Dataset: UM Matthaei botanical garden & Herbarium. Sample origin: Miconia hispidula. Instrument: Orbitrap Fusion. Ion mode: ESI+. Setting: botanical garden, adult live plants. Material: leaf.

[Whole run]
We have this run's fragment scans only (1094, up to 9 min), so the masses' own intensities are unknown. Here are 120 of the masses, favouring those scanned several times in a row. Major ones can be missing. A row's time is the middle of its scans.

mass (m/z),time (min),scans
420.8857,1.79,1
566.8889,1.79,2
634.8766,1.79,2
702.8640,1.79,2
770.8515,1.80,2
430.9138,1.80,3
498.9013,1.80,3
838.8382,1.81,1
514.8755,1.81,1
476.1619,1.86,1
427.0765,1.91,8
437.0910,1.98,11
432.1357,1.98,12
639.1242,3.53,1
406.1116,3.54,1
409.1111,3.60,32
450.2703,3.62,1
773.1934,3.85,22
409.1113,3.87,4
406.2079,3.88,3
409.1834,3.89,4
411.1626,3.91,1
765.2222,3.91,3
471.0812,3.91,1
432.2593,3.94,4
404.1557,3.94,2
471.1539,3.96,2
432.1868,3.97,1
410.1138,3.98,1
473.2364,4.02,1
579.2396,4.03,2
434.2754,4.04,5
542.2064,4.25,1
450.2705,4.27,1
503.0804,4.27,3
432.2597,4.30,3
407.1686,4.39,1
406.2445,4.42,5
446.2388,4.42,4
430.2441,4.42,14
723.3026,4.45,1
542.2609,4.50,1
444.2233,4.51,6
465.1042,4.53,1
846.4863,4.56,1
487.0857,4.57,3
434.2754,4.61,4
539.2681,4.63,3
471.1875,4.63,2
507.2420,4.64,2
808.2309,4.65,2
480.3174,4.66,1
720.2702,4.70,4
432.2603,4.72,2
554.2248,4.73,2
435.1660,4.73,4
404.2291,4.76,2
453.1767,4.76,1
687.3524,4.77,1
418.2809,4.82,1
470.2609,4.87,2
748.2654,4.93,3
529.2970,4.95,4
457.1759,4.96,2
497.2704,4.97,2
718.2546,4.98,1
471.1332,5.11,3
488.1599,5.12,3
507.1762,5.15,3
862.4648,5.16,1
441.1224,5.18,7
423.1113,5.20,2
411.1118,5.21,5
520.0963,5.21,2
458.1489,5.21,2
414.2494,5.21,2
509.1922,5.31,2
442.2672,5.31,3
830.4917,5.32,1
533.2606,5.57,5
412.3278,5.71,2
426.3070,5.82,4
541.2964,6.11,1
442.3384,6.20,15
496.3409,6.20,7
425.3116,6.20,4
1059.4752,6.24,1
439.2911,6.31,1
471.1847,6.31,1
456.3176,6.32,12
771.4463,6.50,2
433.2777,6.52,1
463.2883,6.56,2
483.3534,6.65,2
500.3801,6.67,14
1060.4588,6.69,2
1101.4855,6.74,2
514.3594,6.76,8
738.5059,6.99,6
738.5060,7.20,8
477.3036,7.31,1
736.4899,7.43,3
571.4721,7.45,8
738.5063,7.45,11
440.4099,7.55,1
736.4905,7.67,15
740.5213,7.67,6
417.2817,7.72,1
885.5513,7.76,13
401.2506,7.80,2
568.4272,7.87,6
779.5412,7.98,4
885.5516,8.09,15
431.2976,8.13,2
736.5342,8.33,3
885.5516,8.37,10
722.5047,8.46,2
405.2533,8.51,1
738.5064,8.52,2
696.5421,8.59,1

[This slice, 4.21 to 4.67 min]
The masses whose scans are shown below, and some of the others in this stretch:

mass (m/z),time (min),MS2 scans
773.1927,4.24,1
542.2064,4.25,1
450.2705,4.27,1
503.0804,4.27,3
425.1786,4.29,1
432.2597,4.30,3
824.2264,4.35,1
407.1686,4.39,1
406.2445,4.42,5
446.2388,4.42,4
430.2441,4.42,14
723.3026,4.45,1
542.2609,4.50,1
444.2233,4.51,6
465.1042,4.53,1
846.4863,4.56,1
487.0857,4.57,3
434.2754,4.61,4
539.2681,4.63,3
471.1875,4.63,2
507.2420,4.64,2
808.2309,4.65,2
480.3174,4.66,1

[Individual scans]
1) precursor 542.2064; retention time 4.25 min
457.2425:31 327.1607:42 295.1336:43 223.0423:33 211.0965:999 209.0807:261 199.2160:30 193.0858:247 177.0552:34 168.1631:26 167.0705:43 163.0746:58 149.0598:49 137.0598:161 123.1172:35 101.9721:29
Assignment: Tentative composition C25H36NO10S+.
Annotated peaks:
137.0598 C8H9O2+
149.0598 C9H9O2+
167.0705 C9H11O3+
193.0858 C11H13O3+
209.0807 C11H13O4+
211.0965 C11H15O4+
295.1336 C19H19O3+
327.1607 C20H23O4+

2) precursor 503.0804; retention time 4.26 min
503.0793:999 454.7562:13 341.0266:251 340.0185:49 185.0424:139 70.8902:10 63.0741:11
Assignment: Tentatively Myricetin-3-O-galactoside, O=c1c(OC2OC(CO)C(O)C(O)C2O)c(-c2cc(O)c(O)c(O)c2)oc2cc(O)cc(O)c12 or a related isomer (C21H20O13, [M+Na]+). Likely class: Flavonoids.
Annotated peaks:
185.0424 C6H10NaO5+
340.0185 C15H9NaO8+•
341.0266 C15H10NaO8+
503.0793 C21H20NaO13+ precursor

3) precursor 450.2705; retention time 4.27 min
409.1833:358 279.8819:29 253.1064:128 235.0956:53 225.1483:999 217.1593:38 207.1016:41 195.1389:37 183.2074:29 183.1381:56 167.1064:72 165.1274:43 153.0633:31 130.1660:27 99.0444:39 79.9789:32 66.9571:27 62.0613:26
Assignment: Ion C21H40NO9+, likely [M+NH4]+ of C21H36O9; structure open. This scan alone may not settle the call.
Annotated peaks:
165.1274 C11H17O+
167.1064 C10H15O2+
183.1381 C11H19O2+
207.1016 C12H15O3+
225.1483 C13H21O3+
Candidates for C21H36O9 [M+NH4]+, with the chance of each:
0.28 Glucosyl (2E,6E,10x)-10,11-dihydroxy-2,6-farnesadienoate, CC(=CC(=O)OC1OC(CO)C(O)C(O)C1O)CCC=C(C)CCC(O)C(C)(C)O
0.72 not listed

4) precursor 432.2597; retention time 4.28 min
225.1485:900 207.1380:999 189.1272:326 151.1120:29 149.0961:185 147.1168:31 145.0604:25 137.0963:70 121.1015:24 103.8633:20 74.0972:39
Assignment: The ion is C21H38NO8+.
Annotated peaks:
137.0963 C9H13O+
149.0961 C10H13O+
189.1272 C13H17O+
207.1380 C13H19O2+
225.1485 C13H21O3+

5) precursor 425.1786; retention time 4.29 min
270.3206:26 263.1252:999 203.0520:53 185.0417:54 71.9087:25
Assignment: Mass differences fit C6H10O5 to 263.1252.

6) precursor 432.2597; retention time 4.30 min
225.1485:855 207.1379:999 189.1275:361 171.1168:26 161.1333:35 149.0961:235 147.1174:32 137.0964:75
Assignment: Tentative composition C21H38NO8+. This scan alone may not settle the call.
Annotated peaks:
137.0964 C9H13O+
149.0961 C10H13O+
189.1275 C13H17O+
207.1379 C13H19O2+
225.1485 C13H21O3+

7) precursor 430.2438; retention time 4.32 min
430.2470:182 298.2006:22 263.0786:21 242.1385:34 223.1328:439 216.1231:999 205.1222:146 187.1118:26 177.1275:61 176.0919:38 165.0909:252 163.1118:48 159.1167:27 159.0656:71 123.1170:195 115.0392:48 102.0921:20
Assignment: Likely COC(=O)CCC(=O)OCCN1C(C)(C)CC(OC(=O)CCC(=O)OC)CC1(C)C (C21H35NO8, [M+H]+). This scan alone may not settle the call.
Annotated peaks:
115.0392 C5H7O3+
123.1170 C9H15+
159.0656 C7H11O4+
163.1118 C11H15O+
165.0909 C10H13O2+
177.1275 C12H17O+
205.1222 C13H17O2+
216.1231 C10H18NO4+
223.1328 C13H19O3+
430.2470 C21H36NO8+ precursor
Candidates for C21H35NO8 [M+H]+, with the chance of each:
0.72 COC(=O)CCC(=O)OCCN1C(C)(C)CC(OC(=O)CCC(=O)OC)CC1(C)C
0.28 not listed

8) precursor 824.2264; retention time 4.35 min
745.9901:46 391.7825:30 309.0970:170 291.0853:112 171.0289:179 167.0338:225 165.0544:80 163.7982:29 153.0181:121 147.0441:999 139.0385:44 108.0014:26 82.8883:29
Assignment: Ion C36H42NO21+, likely [M+NH4]+ of C36H38O21; structure open.
Annotated peaks:
139.0385 C7H7O3+
147.0441 C9H7O2+
153.0181 C7H5O4+
165.0544 C9H9O3+
167.0338 C8H7O4+
171.0289 C7H7O5+
309.0970 C15H17O7+

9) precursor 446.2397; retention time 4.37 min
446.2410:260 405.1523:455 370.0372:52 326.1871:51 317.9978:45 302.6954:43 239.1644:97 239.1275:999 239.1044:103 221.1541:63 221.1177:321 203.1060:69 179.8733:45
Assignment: Ion C21H36NO9+, likely [M+NH4]+ of C21H32O9; structure open. This scan alone may not settle the call.
Annotated peaks:
221.1177 C13H17O3+
221.1541 C14H21O2+
239.1275 C13H19O4+
239.1644 C14H23O3+
446.2410 C21H36NO9+ precursor

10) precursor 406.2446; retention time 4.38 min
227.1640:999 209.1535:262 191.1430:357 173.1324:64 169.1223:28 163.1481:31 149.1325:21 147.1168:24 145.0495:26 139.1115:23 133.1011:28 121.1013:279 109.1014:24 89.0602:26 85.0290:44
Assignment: Ion C19H36NO8+, likely [M+NH4]+ of C19H32O8; structure open.
Annotated peaks:
85.0290 C4H5O2+
121.1013 C9H13+
173.1324 C13H17+
191.1430 C13H19O+
209.1535 C13H21O2+
227.1640 C13H23O3+

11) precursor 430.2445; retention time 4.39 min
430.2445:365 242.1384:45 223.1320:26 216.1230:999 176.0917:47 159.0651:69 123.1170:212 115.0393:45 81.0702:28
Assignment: The ion is C21H36NO8+. Likely class: Carboxylic acids and derivatives.
Annotated peaks:
115.0393 C5H7O3+
123.1170 C9H15+
159.0651 C7H11O4+
176.0917 C7H14NO4+
216.1230 C10H18NO4+
242.1384 C12H20NO4+
430.2445 C21H36NO8+ precursor

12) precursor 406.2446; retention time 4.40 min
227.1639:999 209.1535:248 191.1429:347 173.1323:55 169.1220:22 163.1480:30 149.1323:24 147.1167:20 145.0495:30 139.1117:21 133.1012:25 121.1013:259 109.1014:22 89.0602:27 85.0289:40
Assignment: Ion C19H36NO8+, likely [M+NH4]+ of C19H32O8; structure open.
Annotated peaks:
121.1013 C9H13+
173.1323 C13H17+
191.1429 C13H19O+
209.1535 C13H21O2+
227.1639 C13H23O3+

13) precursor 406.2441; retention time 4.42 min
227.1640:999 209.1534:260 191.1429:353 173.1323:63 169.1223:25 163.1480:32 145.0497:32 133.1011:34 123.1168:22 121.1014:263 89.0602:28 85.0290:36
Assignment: Ion C19H36NO8+, likely [M+NH4]+ of C19H32O8; structure open.
Annotated peaks:
121.1014 C9H13+
173.1323 C13H17+
191.1429 C13H19O+
209.1534 C13H21O2+
227.1640 C13H23O3+

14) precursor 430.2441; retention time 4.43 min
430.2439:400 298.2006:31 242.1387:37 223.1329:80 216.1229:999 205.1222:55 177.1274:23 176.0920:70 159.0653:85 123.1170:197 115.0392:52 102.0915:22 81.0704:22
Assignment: The ion is C21H36NO8+. Likely class: Carboxylic acids and derivatives.
Annotated peaks:
115.0392 C5H7O3+
123.1170 C9H15+
159.0653 C7H11O4+
176.0920 C7H14NO4+
205.1222 C13H17O2+
216.1229 C10H18NO4+
223.1329 C13H19O3+
430.2439 C21H36NO8+ precursor

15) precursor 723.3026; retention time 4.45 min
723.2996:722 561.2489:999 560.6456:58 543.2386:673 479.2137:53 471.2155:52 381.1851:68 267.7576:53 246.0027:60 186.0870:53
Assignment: Mass differences fit C6H10O5 to 561.2489, C6H12O6 to 543.2386.

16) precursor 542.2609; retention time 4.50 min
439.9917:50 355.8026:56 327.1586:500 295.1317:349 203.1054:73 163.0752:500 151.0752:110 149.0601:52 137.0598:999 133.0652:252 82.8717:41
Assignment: Tentatively Secoisolariciresinol monoglucoside, COc1cc(CC(CO)C(COC2OC(CO)C(O)C(O)C2O)Cc2ccc(O)c(OC)c2)ccc1O or a related isomer (C26H36O11, [M+NH4]+). Likely class: Lignan glycosides.
Annotated peaks:
133.0652 C9H9O+
137.0598 C8H9O2+
149.0601 C9H9O2+
151.0752 C9H11O2+
163.0752 C10H11O2+

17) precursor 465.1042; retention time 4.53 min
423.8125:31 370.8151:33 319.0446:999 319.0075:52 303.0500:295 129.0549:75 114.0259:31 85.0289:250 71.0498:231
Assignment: Putatively Myricitrin (C21H20O12, [M+H]+): CC1OC(Oc2c(-c3cc(O)c(O)c(O)c3)oc3cc(O)cc(O)c3c2=O)C(O)C(O)C1O No standard was run, so an isomer is possible. Class: Phenylpropanoids and polyketides / Flavonoids.
Annotated peaks:
71.0498 C4H7O+
85.0289 C4H5O2+
129.0549 C6H9O3+
303.0500 C15H11O7+
319.0446 C15H11O8+

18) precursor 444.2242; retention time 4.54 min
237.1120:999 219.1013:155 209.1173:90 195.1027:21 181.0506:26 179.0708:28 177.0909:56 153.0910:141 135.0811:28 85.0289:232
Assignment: Ion C21H34NO9+, likely [M+NH4]+ of C21H30O9; structure open. This scan alone may not settle the call.
Annotated peaks:
85.0289 C4H5O2+
153.0910 C9H13O2+
177.0909 C11H13O2+
209.1173 C12H17O3+
219.1013 C13H15O3+
237.1120 C13H17O4+

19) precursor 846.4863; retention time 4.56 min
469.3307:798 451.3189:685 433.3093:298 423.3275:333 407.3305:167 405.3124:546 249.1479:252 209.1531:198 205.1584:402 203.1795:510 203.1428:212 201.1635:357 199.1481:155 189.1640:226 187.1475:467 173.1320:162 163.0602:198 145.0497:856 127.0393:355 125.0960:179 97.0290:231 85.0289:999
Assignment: Ion C42H72NO16+, likely [M+NH4]+ of C42H68O16; structure open. Likely class: Prenol lipids.
Annotated peaks:
85.0289 C4H5O2+
97.0290 C5H5O2+
125.0960 C8H13O+
127.0393 C6H7O3+
145.0497 C6H9O4+
163.0602 C6H11O5+
173.1320 C13H17+
187.1475 C14H19+
189.1640 C14H21+
199.1481 C15H19+
201.1635 C15H21+
203.1428 C14H19O+
203.1795 C15H23+
205.1584 C14H21O+
209.1531 C13H21O2+
249.1479 C15H21O3+
407.3305 C29H43O+
423.3275 C29H43O2+
433.3093 C30H41O2+
469.3307 C30H45O4+

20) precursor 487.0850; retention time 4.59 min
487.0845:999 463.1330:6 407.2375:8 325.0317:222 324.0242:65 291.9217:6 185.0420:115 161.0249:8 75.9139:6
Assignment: Elutes with scan 17, and together they fit one molecule, C21H20O12, as [M+H]+ there and [M+Na]+ here. Going by this scan only: Tentatively Hyperoside, O=c1c(OC2OC(CO)C(O)C(O)C2O)c(-c2ccc(O)c(O)c2)oc2cc(O)cc(O)c12 or a related isomer (C21H20O12, [M+Na]+). Likely class: Flavonoids.
Annotated peaks:
185.0420 C6H10NaO5+
324.0242 C15H9NaO7+•
325.0317 C15H10NaO7+
487.0845 C21H20NaO12+ precursor

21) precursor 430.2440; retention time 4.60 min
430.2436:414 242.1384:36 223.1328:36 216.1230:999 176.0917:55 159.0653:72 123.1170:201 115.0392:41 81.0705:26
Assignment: The ion is C21H36NO8+.
Annotated peaks:
115.0392 C5H7O3+
123.1170 C9H15+
159.0653 C7H11O4+
176.0917 C7H14NO4+
216.1230 C10H18NO4+
430.2436 C21H36NO8+ precursor

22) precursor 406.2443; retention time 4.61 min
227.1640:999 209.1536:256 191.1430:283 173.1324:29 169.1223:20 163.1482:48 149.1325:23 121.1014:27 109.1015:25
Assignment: Ion C19H36NO8+, likely [M+NH4]+ of C19H32O8; structure open.
Annotated peaks:
163.1482 C12H19+
191.1430 C13H19O+
209.1536 C13H21O2+
227.1640 C13H23O3+

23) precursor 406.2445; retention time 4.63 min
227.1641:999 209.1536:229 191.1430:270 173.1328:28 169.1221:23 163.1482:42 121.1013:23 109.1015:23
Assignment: Ion C19H36NO8+, likely [M+NH4]+ of C19H32O8; structure open.
Annotated peaks:
163.1482 C12H19+
191.1430 C13H19O+
209.1536 C13H21O2+
227.1641 C13H23O3+

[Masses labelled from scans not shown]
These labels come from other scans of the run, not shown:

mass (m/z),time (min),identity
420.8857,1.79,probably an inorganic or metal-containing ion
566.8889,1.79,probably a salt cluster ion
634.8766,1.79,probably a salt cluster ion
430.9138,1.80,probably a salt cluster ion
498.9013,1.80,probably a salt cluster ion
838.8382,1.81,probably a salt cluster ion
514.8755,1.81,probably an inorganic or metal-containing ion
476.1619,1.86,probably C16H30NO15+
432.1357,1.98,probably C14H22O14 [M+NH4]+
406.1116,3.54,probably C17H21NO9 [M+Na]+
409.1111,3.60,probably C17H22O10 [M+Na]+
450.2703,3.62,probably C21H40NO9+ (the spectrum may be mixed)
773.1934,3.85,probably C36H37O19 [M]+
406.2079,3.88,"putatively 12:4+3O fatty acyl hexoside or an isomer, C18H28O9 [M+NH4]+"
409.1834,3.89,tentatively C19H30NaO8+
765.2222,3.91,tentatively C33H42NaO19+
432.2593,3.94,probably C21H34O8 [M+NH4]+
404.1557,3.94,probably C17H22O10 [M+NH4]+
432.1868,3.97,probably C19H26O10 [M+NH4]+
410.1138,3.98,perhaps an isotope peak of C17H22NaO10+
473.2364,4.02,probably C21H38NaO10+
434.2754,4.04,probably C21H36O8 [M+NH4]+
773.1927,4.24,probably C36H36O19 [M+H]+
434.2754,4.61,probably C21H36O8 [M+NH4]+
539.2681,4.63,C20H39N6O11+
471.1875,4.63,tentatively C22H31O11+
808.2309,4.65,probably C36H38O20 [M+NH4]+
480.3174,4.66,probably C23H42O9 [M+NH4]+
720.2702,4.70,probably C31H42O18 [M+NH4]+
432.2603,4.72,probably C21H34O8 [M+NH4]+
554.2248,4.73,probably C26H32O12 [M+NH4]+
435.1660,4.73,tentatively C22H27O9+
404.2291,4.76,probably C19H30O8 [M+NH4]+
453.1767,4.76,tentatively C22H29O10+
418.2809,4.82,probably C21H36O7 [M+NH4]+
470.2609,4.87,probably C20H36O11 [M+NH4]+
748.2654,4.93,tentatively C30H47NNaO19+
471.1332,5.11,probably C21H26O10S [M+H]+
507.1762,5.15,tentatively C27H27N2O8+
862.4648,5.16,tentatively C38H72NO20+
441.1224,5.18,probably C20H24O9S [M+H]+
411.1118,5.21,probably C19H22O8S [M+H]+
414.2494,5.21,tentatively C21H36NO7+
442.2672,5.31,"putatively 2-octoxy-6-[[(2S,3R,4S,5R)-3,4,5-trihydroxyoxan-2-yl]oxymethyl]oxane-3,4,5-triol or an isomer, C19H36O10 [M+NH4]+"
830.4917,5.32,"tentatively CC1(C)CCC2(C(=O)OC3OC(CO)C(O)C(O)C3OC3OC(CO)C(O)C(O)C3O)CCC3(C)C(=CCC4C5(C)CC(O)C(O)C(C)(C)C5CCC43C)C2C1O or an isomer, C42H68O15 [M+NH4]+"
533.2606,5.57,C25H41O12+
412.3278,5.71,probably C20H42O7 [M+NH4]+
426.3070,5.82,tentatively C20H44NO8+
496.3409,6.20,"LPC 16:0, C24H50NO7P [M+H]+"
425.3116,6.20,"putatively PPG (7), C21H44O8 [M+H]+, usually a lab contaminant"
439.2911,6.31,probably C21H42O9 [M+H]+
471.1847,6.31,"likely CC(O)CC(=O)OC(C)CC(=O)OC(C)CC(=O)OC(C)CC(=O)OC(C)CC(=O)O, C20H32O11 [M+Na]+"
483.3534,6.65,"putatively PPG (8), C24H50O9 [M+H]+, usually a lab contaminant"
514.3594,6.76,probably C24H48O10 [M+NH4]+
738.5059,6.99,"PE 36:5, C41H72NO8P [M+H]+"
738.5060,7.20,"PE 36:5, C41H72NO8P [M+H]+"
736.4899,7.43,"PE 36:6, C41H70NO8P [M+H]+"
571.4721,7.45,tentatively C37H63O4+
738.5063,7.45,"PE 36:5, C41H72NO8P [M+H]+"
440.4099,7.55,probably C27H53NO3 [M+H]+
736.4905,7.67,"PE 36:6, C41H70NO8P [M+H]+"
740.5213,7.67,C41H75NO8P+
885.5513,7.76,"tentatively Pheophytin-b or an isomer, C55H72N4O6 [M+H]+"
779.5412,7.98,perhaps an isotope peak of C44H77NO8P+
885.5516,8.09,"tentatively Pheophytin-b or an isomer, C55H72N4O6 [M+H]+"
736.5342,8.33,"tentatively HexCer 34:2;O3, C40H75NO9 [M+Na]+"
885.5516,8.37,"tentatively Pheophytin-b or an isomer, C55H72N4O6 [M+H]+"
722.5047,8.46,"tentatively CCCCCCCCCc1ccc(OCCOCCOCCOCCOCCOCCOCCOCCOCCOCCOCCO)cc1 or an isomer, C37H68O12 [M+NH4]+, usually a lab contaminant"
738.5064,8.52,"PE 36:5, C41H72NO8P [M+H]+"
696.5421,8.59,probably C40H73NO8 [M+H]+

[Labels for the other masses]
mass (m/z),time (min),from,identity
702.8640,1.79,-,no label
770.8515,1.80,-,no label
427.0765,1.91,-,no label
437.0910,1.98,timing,probably [M+Na]+ of the molecule that gives 432.1357 (C14H22O14)
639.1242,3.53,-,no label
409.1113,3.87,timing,probably [M+Na]+ of the molecule that gives 404.1557 (C17H22O10)
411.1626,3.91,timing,probably [M+Na]+ of the molecule that gives 406.2079 (putatively 12:4+3O fatty acyl hexoside or an isomer)
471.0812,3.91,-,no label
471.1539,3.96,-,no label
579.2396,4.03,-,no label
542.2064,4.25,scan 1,tentatively C25H36NO10S+
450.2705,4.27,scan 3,probably C21H36O9 [M+NH4]+
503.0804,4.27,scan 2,"tentatively Myricetin-3-O-galactoside or an isomer, C21H20O13 [M+Na]+"
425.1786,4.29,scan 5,no label
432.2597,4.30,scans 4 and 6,C21H38NO8+
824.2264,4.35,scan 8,probably C36H38O21 [M+NH4]+
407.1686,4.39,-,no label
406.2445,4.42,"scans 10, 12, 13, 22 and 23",probably C19H32O8 [M+NH4]+
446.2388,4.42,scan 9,probably C21H32O9 [M+NH4]+
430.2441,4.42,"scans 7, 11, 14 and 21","likely COC(=O)CCC(=O)OCCN1C(C)(C)CC(OC(=O)CCC(=O)OC)CC1(C)C, C21H35NO8 [M+H]+, usually a lab contaminant"
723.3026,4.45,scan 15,no label
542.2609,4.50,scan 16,"tentatively Secoisolariciresinol monoglucoside or an isomer, C26H36O11 [M+NH4]+"
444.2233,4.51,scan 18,probably C21H30O9 [M+NH4]+
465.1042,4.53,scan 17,"putatively Myricitrin or an isomer, C21H20O12 [M+H]+"
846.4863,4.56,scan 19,probably C42H68O16 [M+NH4]+
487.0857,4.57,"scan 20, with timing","tentatively Hyperoside or an isomer, C21H20O12 [M+Na]+, though it may just be [M+Na]+ of the molecule that gives 465.1042 (putatively Myricitrin or an isomer)"
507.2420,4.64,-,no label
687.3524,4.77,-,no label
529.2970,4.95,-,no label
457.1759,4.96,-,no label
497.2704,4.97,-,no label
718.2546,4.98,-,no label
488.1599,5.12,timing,probably [M+NH4]+ of the molecule that gives 471.1332 (C21H26O10S)
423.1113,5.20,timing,probably [M+H-H2O]+ of the molecule that gives 441.1224 (C20H24O9S)
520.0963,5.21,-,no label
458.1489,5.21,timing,probably [M+NH4]+ of the molecule that gives 441.1224 (C20H24O9S)
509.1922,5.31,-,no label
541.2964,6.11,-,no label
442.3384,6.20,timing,"probably [M+NH4]+ of the molecule that gives 425.3116 (putatively PPG (7)), usually a lab contaminant"
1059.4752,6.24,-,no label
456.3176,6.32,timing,probably [M+NH4]+ of the molecule that gives 439.2911 (C21H42O9)
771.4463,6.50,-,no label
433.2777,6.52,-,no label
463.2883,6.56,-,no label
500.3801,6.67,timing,"probably [M+NH4]+ of the molecule that gives 483.3534 (putatively PPG (8)), usually a lab contaminant"
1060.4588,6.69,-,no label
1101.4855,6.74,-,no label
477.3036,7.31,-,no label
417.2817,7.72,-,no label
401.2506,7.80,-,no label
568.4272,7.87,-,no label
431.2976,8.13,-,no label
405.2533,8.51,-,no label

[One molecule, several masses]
- At 1.98 min, 2 masses probably come from one molecule, C14H22O14: 432.1357 [M+NH4]+ and 437.0910 [M+Na]+.
- At 3.88 min, 2 masses probably come from one molecule, putatively 12:4+3O fatty acyl hexoside or an isomer (C18H28O9): 406.2079 [M+NH4]+ and 411.1626 [M+Na]+.
- At 3.94 min, 2 masses probably come from one molecule, C17H22O10: 404.1557 [M+NH4]+ and 409.1113 [M+Na]+.
- At 5.11 min, 2 masses probably come from one molecule, C21H26O10S: 471.1332 [M+H]+ and 488.1599 [M+NH4]+.
- At 5.18 min, 3 masses probably come from one molecule, C20H24O9S: 441.1224 [M+H]+, 458.1489 [M+NH4]+ and 423.1113 [M+H-H2O]+.
- At 6.20 min, 2 masses probably come from one molecule, putatively PPG (7) (C21H44O8), usually a lab contaminant: 425.3116 [M+H]+ and 442.3384 [M+NH4]+.
- At 6.31 min, 2 masses probably come from one molecule, C21H42O9: 439.2911 [M+H]+ and 456.3176 [M+NH4]+.
- At 6.65 min, 2 masses probably come from one molecule, putatively PPG (8) (C24H50O9), usually a lab contaminant: 483.3534 [M+H]+ and 500.3801 [M+NH4]+.